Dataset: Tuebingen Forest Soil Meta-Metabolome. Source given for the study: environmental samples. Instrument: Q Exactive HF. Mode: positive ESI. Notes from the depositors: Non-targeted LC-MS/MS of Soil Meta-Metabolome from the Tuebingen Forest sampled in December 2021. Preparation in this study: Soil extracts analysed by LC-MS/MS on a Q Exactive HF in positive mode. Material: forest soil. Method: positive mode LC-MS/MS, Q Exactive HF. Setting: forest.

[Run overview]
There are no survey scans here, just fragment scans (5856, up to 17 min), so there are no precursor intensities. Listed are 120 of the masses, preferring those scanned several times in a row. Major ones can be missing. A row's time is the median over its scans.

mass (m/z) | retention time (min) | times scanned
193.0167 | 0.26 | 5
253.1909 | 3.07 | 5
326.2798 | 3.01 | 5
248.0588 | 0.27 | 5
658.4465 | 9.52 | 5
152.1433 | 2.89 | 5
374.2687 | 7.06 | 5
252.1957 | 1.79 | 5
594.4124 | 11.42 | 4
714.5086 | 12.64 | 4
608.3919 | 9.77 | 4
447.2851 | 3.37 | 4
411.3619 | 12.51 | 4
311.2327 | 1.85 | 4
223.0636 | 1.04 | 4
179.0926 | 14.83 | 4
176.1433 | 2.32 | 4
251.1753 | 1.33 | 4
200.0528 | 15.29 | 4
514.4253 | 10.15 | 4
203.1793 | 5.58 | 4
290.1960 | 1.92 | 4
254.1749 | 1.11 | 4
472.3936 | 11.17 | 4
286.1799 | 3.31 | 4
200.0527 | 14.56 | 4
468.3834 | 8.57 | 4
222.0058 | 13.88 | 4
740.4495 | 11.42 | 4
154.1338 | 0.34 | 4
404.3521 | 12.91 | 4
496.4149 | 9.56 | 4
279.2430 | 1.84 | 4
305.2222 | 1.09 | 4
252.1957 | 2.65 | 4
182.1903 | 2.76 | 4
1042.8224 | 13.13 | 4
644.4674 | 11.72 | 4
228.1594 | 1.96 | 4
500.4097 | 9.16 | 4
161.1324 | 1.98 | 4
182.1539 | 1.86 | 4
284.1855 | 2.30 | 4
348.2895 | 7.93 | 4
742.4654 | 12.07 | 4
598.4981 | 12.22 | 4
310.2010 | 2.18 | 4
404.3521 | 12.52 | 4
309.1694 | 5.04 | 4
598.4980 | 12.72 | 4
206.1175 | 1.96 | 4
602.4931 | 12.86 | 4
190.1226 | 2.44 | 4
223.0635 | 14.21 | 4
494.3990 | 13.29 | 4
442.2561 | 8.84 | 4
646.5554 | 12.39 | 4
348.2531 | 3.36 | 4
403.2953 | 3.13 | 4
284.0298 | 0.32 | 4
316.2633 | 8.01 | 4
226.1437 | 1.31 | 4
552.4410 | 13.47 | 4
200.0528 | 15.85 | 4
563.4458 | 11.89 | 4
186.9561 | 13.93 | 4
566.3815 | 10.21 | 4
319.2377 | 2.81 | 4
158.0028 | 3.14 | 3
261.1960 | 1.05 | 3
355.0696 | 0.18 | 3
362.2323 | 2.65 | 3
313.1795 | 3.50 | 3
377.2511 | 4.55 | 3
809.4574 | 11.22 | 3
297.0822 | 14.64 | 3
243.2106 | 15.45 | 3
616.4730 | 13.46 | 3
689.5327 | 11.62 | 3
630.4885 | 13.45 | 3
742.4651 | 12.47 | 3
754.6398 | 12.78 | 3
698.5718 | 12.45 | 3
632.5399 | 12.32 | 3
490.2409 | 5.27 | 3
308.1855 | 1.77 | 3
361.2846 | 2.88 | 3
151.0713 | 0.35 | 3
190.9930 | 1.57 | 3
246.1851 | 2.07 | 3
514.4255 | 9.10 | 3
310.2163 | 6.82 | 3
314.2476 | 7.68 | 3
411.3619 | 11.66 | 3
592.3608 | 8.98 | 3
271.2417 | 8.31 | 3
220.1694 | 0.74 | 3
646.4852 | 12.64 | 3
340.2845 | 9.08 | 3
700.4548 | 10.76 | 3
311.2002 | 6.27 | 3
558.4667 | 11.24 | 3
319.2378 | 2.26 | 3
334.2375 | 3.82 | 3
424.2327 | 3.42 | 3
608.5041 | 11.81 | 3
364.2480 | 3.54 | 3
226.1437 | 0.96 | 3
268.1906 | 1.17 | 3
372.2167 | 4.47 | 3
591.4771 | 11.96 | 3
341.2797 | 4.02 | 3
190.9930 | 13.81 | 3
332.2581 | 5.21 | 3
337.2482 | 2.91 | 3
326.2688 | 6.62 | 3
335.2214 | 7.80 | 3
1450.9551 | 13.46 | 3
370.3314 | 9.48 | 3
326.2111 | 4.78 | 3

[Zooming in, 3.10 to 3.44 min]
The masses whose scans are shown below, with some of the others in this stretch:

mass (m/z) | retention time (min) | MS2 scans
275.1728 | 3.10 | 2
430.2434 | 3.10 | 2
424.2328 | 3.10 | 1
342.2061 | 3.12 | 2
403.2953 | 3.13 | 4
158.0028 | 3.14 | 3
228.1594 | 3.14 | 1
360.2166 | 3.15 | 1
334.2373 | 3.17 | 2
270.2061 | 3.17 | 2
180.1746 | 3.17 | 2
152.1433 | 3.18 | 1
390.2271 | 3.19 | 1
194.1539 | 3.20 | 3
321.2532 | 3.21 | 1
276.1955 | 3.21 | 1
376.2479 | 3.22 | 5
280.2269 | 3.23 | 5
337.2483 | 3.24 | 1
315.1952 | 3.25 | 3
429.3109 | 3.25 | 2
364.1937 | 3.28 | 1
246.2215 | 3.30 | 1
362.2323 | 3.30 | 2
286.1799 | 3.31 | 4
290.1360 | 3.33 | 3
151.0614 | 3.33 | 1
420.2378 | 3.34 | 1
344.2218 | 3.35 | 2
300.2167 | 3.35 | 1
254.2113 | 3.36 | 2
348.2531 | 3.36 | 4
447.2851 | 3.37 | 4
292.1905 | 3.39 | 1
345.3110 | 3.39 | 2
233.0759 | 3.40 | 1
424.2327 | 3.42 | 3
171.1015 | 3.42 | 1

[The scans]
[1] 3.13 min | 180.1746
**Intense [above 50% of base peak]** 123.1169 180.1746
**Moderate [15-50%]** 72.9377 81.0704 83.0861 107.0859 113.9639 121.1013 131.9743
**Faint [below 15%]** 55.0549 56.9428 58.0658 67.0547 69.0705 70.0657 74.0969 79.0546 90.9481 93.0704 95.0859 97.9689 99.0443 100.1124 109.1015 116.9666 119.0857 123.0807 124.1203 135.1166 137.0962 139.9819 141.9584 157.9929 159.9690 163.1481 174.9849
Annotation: Tentative composition C12H22N+. (p = 0.86).
Peak formulas, by exact mass:
- 55.0549 = C4H7+
- 58.0658 = C3H8N+
- 67.0547 = C5H7+
- 69.0705 = C5H9+
- 70.0657 = C4H8N+
- 74.0969 = C4H12N+
- 79.0546 = C6H7+
- 81.0704 = C6H9+ (loss of C6H13N)
- 83.0861 = C6H11+ (loss of C6H11N)
- 93.0704 = C7H9+ (loss of C5H13N)
- 95.0859 = C7H11+ (loss of C5H11N)
- 100.1124 = C6H14N+ (loss of C6H8)
- 107.0859 = C8H11+ (loss of C4H11N)
- 109.1015 = C8H13+ (loss of C4H9N)
- 163.1481 = C12H19+ (loss of NH3)
- 180.1746 = precursor

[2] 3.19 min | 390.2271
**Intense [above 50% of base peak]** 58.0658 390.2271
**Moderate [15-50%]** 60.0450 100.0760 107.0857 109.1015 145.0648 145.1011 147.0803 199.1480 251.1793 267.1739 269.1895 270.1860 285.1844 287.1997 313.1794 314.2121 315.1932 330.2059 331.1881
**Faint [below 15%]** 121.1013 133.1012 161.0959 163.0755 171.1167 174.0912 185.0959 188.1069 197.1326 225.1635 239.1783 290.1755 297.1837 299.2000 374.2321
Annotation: Composition C22H32NO5+; not identified further. (p = 0.94).
Peak formulas, by exact mass:
- 58.0658 = C3H8N+
- 60.0450 = C2H6NO+
- 100.0760 = C5H10NO+
- 107.0857 = C8H11+
- 109.1015 = C8H13+
- 145.0648 = C10H9O+
- 147.0803 = C10H11O+
- 161.0959 = C11H13O+
- 163.0755 = C10H11O2+
- 174.0912 = C11H12NO+
- 185.0959 = C13H13O+
- 188.1069 = C12H14NO+
- 197.1326 = C15H17+
- 199.1480 = C15H19+
- 225.1635 = C17H21+
- 251.1793 = C19H23+
- 267.1739 = C19H23O+
- 269.1895 = C19H25O+
- 270.1860 = C18H24NO+
- 285.1844 = C19H25O2+
- 290.1755 = C17H24NO3+
- 299.2000 = C20H27O2+ (loss of C2H5NO3)
- 313.1794 = C20H25O3+ (loss of C2H7NO2)
- 314.2121 = C20H28NO2+ (loss of C2H4O3)
- 330.2059 = C20H28NO3+ (loss of C2H4O2)
- 390.2271 = precursor

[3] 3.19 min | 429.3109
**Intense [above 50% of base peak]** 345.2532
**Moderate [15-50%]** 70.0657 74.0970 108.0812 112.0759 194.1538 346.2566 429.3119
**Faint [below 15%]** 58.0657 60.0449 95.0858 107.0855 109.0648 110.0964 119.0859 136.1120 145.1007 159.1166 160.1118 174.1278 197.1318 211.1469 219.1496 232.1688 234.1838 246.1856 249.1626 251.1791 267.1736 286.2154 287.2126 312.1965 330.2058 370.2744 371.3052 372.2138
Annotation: Tentative composition C26H41N2O3+. (p = 0.65).
Peak formulas, by exact mass:
- 60.0449 = C2H6NO+
- 70.0657 = C4H8N+
- 74.0970 = C4H12N+
- 108.0812 = C7H10N+
- 109.0648 = C7H9O+
- 110.0964 = C7H12N+
- 112.0759 = C6H10NO+
- 119.0859 = C9H11+
- 136.1120 = C9H14N+
- 160.1118 = C11H14N+
- 194.1538 = C12H20NO+
- 219.1496 = C13H19N2O+
- 246.1856 = C16H24NO+
- 251.1791 = C19H23+
- 267.1736 = C19H23O+
- 312.1965 = C20H26NO2+
- 330.2058 = C20H28NO3+ (loss of C6H13N)
- 345.2532 = C21H33N2O2+ (loss of C5H8O)
- 371.3052 = C24H39N2O+ (loss of C2H2O2)
- 429.3119 = precursor

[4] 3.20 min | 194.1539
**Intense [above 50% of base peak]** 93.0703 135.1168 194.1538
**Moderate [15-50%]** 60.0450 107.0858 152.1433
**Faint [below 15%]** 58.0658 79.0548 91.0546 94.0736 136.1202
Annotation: Composition C12H20NO+; not identified further. (p = 0.99).
Peak formulas, by exact mass:
- 60.0450 = C2H6NO+
- 93.0703 = C7H9+
- 107.0858 = C8H11+ (loss of C4H9NO)
- 152.1433 = C10H18N+ (loss of C2H2O)
- 194.1538 = precursor

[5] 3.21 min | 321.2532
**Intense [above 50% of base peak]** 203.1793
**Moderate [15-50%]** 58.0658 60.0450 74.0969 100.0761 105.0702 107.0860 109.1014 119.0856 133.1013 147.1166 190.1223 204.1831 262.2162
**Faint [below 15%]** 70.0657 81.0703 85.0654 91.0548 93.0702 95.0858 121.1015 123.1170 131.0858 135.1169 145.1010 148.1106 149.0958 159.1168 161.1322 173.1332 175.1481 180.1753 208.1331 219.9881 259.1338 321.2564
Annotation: Tentative composition C19H33N2O2+. (p = 0.77).
Peak formulas, by exact mass:
- 58.0658 = C3H8N+
- 60.0450 = C2H6NO+
- 70.0657 = C4H8N+
- 74.0969 = C4H12N+
- 81.0703 = C6H9+
- 85.0654 = C5H9O+
- 91.0548 = C7H7+
- 93.0702 = C7H9+
- 95.0858 = C7H11+
- 100.0761 = C5H10NO+
- 105.0702 = C8H9+
- 107.0860 = C8H11+
- 109.1014 = C8H13+
- 119.0856 = C9H11+
- 149.0958 = C10H13O+
- 175.1481 = C13H19+
- 180.1753 = C12H22N+
- 190.1223 = C12H16NO+
- 203.1793 = C15H23+
- 208.1331 = C12H18NO2+
- 262.2162 = C17H28NO+ (loss of C2H5NO)
- 321.2564 = precursor

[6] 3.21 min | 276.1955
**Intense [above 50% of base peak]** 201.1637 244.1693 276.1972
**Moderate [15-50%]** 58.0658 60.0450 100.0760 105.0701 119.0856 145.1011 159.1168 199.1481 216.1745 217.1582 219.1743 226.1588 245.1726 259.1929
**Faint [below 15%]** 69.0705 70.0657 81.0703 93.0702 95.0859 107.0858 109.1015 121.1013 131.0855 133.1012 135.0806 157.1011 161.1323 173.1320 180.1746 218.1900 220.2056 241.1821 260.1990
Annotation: Composition C17H26NO2+; not identified further. (p = 0.96).
Peak formulas, by exact mass:
- 58.0658 = C3H8N+
- 60.0450 = C2H6NO+
- 69.0705 = C5H9+
- 70.0657 = C4H8N+
- 81.0703 = C6H9+
- 93.0702 = C7H9+
- 95.0859 = C7H11+
- 100.0760 = C5H10NO+
- 105.0701 = C8H9+
- 107.0858 = C8H11+
- 109.1015 = C8H13+
- 119.0856 = C9H11+
- 135.0806 = C9H11O+
- 180.1746 = C12H22N+ (loss of C5H4O2)
- 199.1481 = C15H19+ (loss of C2H7NO2)
- 201.1637 = C15H21+ (loss of C2H5NO2)
- 216.1745 = C15H22N+ (loss of C2H4O2)
- 217.1582 = C15H21O+ (loss of C2H5NO)
- 218.1900 = C15H24N+ (loss of C2H2O2)
- 219.1743 = C15H23O+ (loss of C2H3NO)
- 220.2056 = C15H26N+ (loss of C2O2)
- 226.1588 = C16H20N+
- 241.1821 = C17H23N+•
- 244.1693 = C16H22NO+ (loss of CH4O)
- 259.1929 = C17H25NO+•
- 276.1972 = precursor

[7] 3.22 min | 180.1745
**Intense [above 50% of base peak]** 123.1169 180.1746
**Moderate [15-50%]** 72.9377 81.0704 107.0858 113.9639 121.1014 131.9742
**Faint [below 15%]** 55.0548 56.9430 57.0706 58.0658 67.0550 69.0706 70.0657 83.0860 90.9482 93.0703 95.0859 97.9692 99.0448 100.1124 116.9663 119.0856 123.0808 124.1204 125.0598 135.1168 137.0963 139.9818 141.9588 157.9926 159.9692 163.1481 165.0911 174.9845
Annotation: Tentative composition C12H22N+. (p = 0.86).
Peak formulas, by exact mass:
- 55.0548 = C4H7+
- 57.0706 = C4H9+
- 58.0658 = C3H8N+
- 67.0550 = C5H7+
- 69.0706 = C5H9+
- 70.0657 = C4H8N+
- 81.0704 = C6H9+ (loss of C6H13N)
- 83.0860 = C6H11+ (loss of C6H11N)
- 93.0703 = C7H9+ (loss of C5H13N)
- 95.0859 = C7H11+ (loss of C5H11N)
- 100.1124 = C6H14N+ (loss of C6H8)
- 107.0858 = C8H11+ (loss of C4H11N)
- 163.1481 = C12H19+ (loss of NH3)
- 180.1746 = precursor

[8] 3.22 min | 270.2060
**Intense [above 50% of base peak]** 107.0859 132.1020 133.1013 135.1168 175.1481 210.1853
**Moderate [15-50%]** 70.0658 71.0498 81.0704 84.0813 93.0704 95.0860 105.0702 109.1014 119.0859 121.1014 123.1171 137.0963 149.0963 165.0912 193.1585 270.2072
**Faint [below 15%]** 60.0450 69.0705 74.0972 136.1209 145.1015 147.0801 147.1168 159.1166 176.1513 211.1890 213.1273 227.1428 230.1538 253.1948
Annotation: Composition C15H28NO3+; not identified further. (p = 1.00).
Peak formulas, by exact mass:
- 69.0705 = C5H9+
- 71.0498 = C4H7O+
- 81.0704 = C6H9+
- 93.0704 = C7H9+
- 95.0860 = C7H11+
- 105.0702 = C8H9+
- 107.0859 = C8H11+
- 109.1014 = C8H13+
- 119.0859 = C9H11+
- 137.0963 = C9H13O+
- 147.0801 = C10H11O+
- 175.1481 = C13H19+
- 193.1585 = C13H21O+ (loss of C2H7NO2)
- 210.1853 = C13H24NO+ (loss of C2H4O2)
- 270.2072 = precursor

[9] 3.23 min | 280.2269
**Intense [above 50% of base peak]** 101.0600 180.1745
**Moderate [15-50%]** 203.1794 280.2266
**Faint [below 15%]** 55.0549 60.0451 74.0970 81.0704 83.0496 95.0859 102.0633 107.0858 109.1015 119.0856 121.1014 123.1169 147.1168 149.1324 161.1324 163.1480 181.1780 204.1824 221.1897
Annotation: Ion C17H30NO2+, likely [M+H]+ of C17H29NO2; structure open. A better scan would help confirm this. (p = 0.74).
Peak formulas, by exact mass:
- 55.0549 = C4H7+
- 60.0451 = C2H6NO+
- 74.0970 = C4H12N+
- 83.0496 = C5H7O+
- 101.0600 = C5H9O2+
- 107.0858 = C8H11+
- 109.1015 = C8H13+
- 163.1480 = C12H19+
- 180.1745 = C12H22N+
- 203.1794 = C15H23+ (loss of C2H7NO2)
- 221.1897 = C15H25O+ (loss of C2H5NO)
- 280.2266 = precursor

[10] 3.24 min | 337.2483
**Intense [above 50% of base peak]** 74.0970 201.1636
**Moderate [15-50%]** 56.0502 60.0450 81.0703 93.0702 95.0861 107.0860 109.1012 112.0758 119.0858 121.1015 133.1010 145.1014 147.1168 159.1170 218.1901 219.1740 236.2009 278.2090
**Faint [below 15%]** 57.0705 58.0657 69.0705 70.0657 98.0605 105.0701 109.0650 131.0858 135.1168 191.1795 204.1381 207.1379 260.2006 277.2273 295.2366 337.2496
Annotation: Tentative composition C19H33N2O3+. This ion alone may not settle the call. (p = 0.67).
Peak formulas, by exact mass:
- 56.0502 = C3H6N+
- 57.0705 = C4H9+
- 58.0657 = C3H8N+
- 60.0450 = C2H6NO+
- 69.0705 = C5H9+
- 70.0657 = C4H8N+
- 74.0970 = C4H12N+
- 81.0703 = C6H9+
- 93.0702 = C7H9+
- 95.0861 = C7H11+
- 98.0605 = C5H8NO+
- 105.0701 = C8H9+
- 107.0860 = C8H11+
- 109.0650 = C7H9O+
- 109.1012 = C8H13+
- 112.0758 = C6H10NO+
- 119.0858 = C9H11+
- 191.1795 = C14H23+
- 201.1636 = C15H21+
- 204.1381 = C13H18NO+
- 207.1379 = C13H19O2+
- 218.1901 = C15H24N+
- 219.1740 = C15H23O+
- 236.2009 = C15H26NO+
- 260.2006 = C17H26NO+ (loss of C2H7NO2)
- 277.2273 = C17H29N2O+ (loss of C2H4O2)
- 337.2496 = precursor

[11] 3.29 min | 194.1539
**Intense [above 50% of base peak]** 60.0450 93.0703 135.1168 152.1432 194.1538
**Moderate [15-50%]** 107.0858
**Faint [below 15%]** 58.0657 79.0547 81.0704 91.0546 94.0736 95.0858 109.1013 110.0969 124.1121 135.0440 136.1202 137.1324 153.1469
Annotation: Ion C12H20NO+, likely [M+H]+ of C12H19NO; structure open. (p = 0.80).
Peak formulas, by exact mass:
- 60.0450 = C2H6NO+
- 79.0547 = C6H7+
- 81.0704 = C6H9+
- 91.0546 = C7H7+
- 93.0703 = C7H9+
- 107.0858 = C8H11+ (loss of C4H9NO)
- 110.0969 = C7H12N+ (loss of C5H8O)
- 124.1121 = C8H14N+ (loss of C4H6O)
- 137.1324 = C10H17+ (loss of C2H3NO)
- 152.1432 = C10H18N+ (loss of C2H2O)
- 194.1538 = precursor
Chance of each structure for C12H19NO [M+H]+:
- N-(1-adamantyl)acetamide, CC(=O)NC12CC3CC(CC(C3)C1)C2, p=6%
- N-(4,7,7-trimethyl-3-bicyclo[4.1.0]hept-4-enyl)acetamide, CC(=O)NC1CC2C(C=C1C)C2(C)C, p=4%
- other, p=90%

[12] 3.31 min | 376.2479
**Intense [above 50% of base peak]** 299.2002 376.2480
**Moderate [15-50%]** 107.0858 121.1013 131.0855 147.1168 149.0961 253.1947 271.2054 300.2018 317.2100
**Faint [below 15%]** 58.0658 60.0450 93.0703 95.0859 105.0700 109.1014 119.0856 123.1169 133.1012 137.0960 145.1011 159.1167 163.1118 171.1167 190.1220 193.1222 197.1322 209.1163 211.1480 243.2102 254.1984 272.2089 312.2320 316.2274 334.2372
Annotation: Composition C22H34NO4+; not identified further. (p = 1.00). Class: Prenol lipids.
Peak formulas, by exact mass:
- 93.0703 = C7H9+
- 95.0859 = C7H11+
- 105.0700 = C8H9+
- 107.0858 = C8H11+
- 109.1014 = C8H13+
- 119.0856 = C9H11+
- 137.0960 = C9H13O+
- 149.0961 = C10H13O+
- 163.1118 = C11H15O+
- 190.1220 = C12H16NO+
- 193.1222 = C12H17O2+
- 197.1322 = C15H17+
- 211.1480 = C16H19+
- 243.2102 = C18H27+
- 253.1947 = C19H25+
- 271.2054 = C19H27O+
- 299.2002 = C20H27O2+ (loss of C2H7NO2)
- 312.2320 = C21H30NO+ (loss of CH2O2 + H2O)
- 316.2274 = C20H30NO2+ (loss of C2H4O2)
- 334.2372 = C20H32NO3+ (loss of C2H2O)
- 376.2480 = precursor

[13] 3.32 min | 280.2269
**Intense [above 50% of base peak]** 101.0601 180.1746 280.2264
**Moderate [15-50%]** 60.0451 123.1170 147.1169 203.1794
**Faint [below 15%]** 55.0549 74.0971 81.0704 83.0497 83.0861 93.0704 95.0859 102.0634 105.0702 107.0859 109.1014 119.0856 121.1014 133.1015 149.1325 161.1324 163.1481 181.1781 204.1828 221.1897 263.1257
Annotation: Ion C17H30NO2+, likely [M+H]+ of C17H29NO2; structure open. A better scan would help confirm this. (p = 0.74).
Peak formulas, by exact mass:
- 55.0549 = C4H7+
- 60.0451 = C2H6NO+
- 74.0971 = C4H12N+
- 81.0704 = C6H9+
- 83.0497 = C5H7O+
- 93.0704 = C7H9+
- 95.0859 = C7H11+
- 101.0601 = C5H9O2+
- 105.0702 = C8H9+
- 107.0859 = C8H11+
- 109.1014 = C8H13+
- 119.0856 = C9H11+
- 163.1481 = C12H19+
- 180.1746 = C12H22N+
- 203.1794 = C15H23+ (loss of C2H7NO2)
- 221.1897 = C15H25O+ (loss of C2H5NO)
- 280.2264 = precursor

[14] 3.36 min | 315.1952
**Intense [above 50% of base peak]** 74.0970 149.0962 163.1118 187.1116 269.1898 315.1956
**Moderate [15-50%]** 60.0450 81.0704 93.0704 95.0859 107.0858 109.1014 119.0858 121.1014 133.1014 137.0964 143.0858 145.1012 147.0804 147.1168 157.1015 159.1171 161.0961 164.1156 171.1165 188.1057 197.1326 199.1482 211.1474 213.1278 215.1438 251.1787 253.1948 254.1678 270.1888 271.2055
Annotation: Composition C20H27O3+; not identified further. (p = 1.00).
Peak formulas, by exact mass:
- 81.0704 = C6H9+
- 93.0704 = C7H9+
- 95.0859 = C7H11+
- 107.0858 = C8H11+
- 109.1014 = C8H13+
- 119.0858 = C9H11+
- 137.0964 = C9H13O+
- 143.0858 = C11H11+
- 147.0804 = C10H11O+
- 149.0962 = C10H13O+
- 161.0961 = C11H13O+
- 163.1118 = C11H15O+
- 187.1116 = C13H15O+
- 197.1326 = C15H17+
- 199.1482 = C15H19+
- 211.1474 = C16H19+
- 213.1278 = C15H17O+
- 215.1438 = C15H19O+
- 251.1787 = C19H23+ (loss of CH2O2 + H2O)
- 253.1948 = C19H25+ (loss of CH2O3)
- 269.1898 = C19H25O+ (loss of CH2O2)
- 271.2055 = C19H27O+ (loss of CO2)
- 315.1956 = precursor

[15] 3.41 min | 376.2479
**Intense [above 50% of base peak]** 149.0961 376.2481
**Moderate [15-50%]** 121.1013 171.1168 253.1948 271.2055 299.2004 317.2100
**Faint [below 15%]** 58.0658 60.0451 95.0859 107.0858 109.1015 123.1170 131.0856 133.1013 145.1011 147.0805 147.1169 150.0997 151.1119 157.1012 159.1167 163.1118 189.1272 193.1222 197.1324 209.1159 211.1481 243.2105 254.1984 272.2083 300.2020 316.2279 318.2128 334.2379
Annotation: Composition C22H34NO4+; not identified further. (p = 0.99). Class: Prenol lipids.
Peak formulas, by exact mass:
- 58.0658 = C3H8N+
- 60.0451 = C2H6NO+
- 95.0859 = C7H11+
- 107.0858 = C8H11+
- 109.1015 = C8H13+
- 147.0805 = C10H11O+
- 149.0961 = C10H13O+
- 151.1119 = C10H15O+
- 163.1118 = C11H15O+
- 189.1272 = C13H17O+
- 193.1222 = C12H17O2+
- 197.1324 = C15H17+
- 211.1481 = C16H19+
- 243.2105 = C18H27+
- 253.1948 = C19H25+
- 271.2055 = C19H27O+
- 299.2004 = C20H27O2+ (loss of C2H7NO2)
- 316.2279 = C20H30NO2+ (loss of C2H4O2)
- 334.2379 = C20H32NO3+ (loss of C2H2O)
- 376.2481 = precursor

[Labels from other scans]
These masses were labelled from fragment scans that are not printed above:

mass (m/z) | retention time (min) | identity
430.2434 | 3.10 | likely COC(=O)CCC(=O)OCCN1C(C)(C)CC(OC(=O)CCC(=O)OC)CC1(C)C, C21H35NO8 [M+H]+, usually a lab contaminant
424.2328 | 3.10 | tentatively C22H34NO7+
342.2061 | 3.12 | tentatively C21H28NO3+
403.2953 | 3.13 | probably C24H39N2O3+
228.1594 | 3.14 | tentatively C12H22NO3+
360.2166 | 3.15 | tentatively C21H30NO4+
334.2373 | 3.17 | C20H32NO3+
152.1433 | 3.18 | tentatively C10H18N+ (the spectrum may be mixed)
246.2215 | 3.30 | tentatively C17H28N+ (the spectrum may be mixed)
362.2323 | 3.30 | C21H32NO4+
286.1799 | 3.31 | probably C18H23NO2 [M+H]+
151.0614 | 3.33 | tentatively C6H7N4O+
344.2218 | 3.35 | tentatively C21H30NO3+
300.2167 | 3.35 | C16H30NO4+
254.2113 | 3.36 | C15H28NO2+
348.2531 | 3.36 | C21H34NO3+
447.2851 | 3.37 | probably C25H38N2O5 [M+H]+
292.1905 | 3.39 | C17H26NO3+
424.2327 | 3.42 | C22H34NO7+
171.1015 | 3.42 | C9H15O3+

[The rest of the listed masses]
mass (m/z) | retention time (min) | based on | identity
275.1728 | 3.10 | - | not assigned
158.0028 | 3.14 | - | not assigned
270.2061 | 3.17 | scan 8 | C15H28NO3+
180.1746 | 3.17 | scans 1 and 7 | tentatively C12H22N+
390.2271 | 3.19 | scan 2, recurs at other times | C22H32NO5+ (perhaps background, or a peak's tail)
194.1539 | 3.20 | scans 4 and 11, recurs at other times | probably C12H19NO [M+H]+ (perhaps background, or a peak's tail)
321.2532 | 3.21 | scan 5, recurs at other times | tentatively C19H33N2O2+ (perhaps background, or a peak's tail)
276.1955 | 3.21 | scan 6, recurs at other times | C17H26NO2+ (perhaps background, or a peak's tail)
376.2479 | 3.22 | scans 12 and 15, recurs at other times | C22H34NO4+ (perhaps background, or a peak's tail)
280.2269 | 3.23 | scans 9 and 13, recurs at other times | probably C17H29NO2 [M+H]+ (perhaps background, or a peak's tail)
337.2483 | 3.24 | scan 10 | tentatively C19H33N2O3+
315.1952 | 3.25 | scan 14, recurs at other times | C20H27O3+ (perhaps background, or a peak's tail)
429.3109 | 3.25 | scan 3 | tentatively C26H41N2O3+
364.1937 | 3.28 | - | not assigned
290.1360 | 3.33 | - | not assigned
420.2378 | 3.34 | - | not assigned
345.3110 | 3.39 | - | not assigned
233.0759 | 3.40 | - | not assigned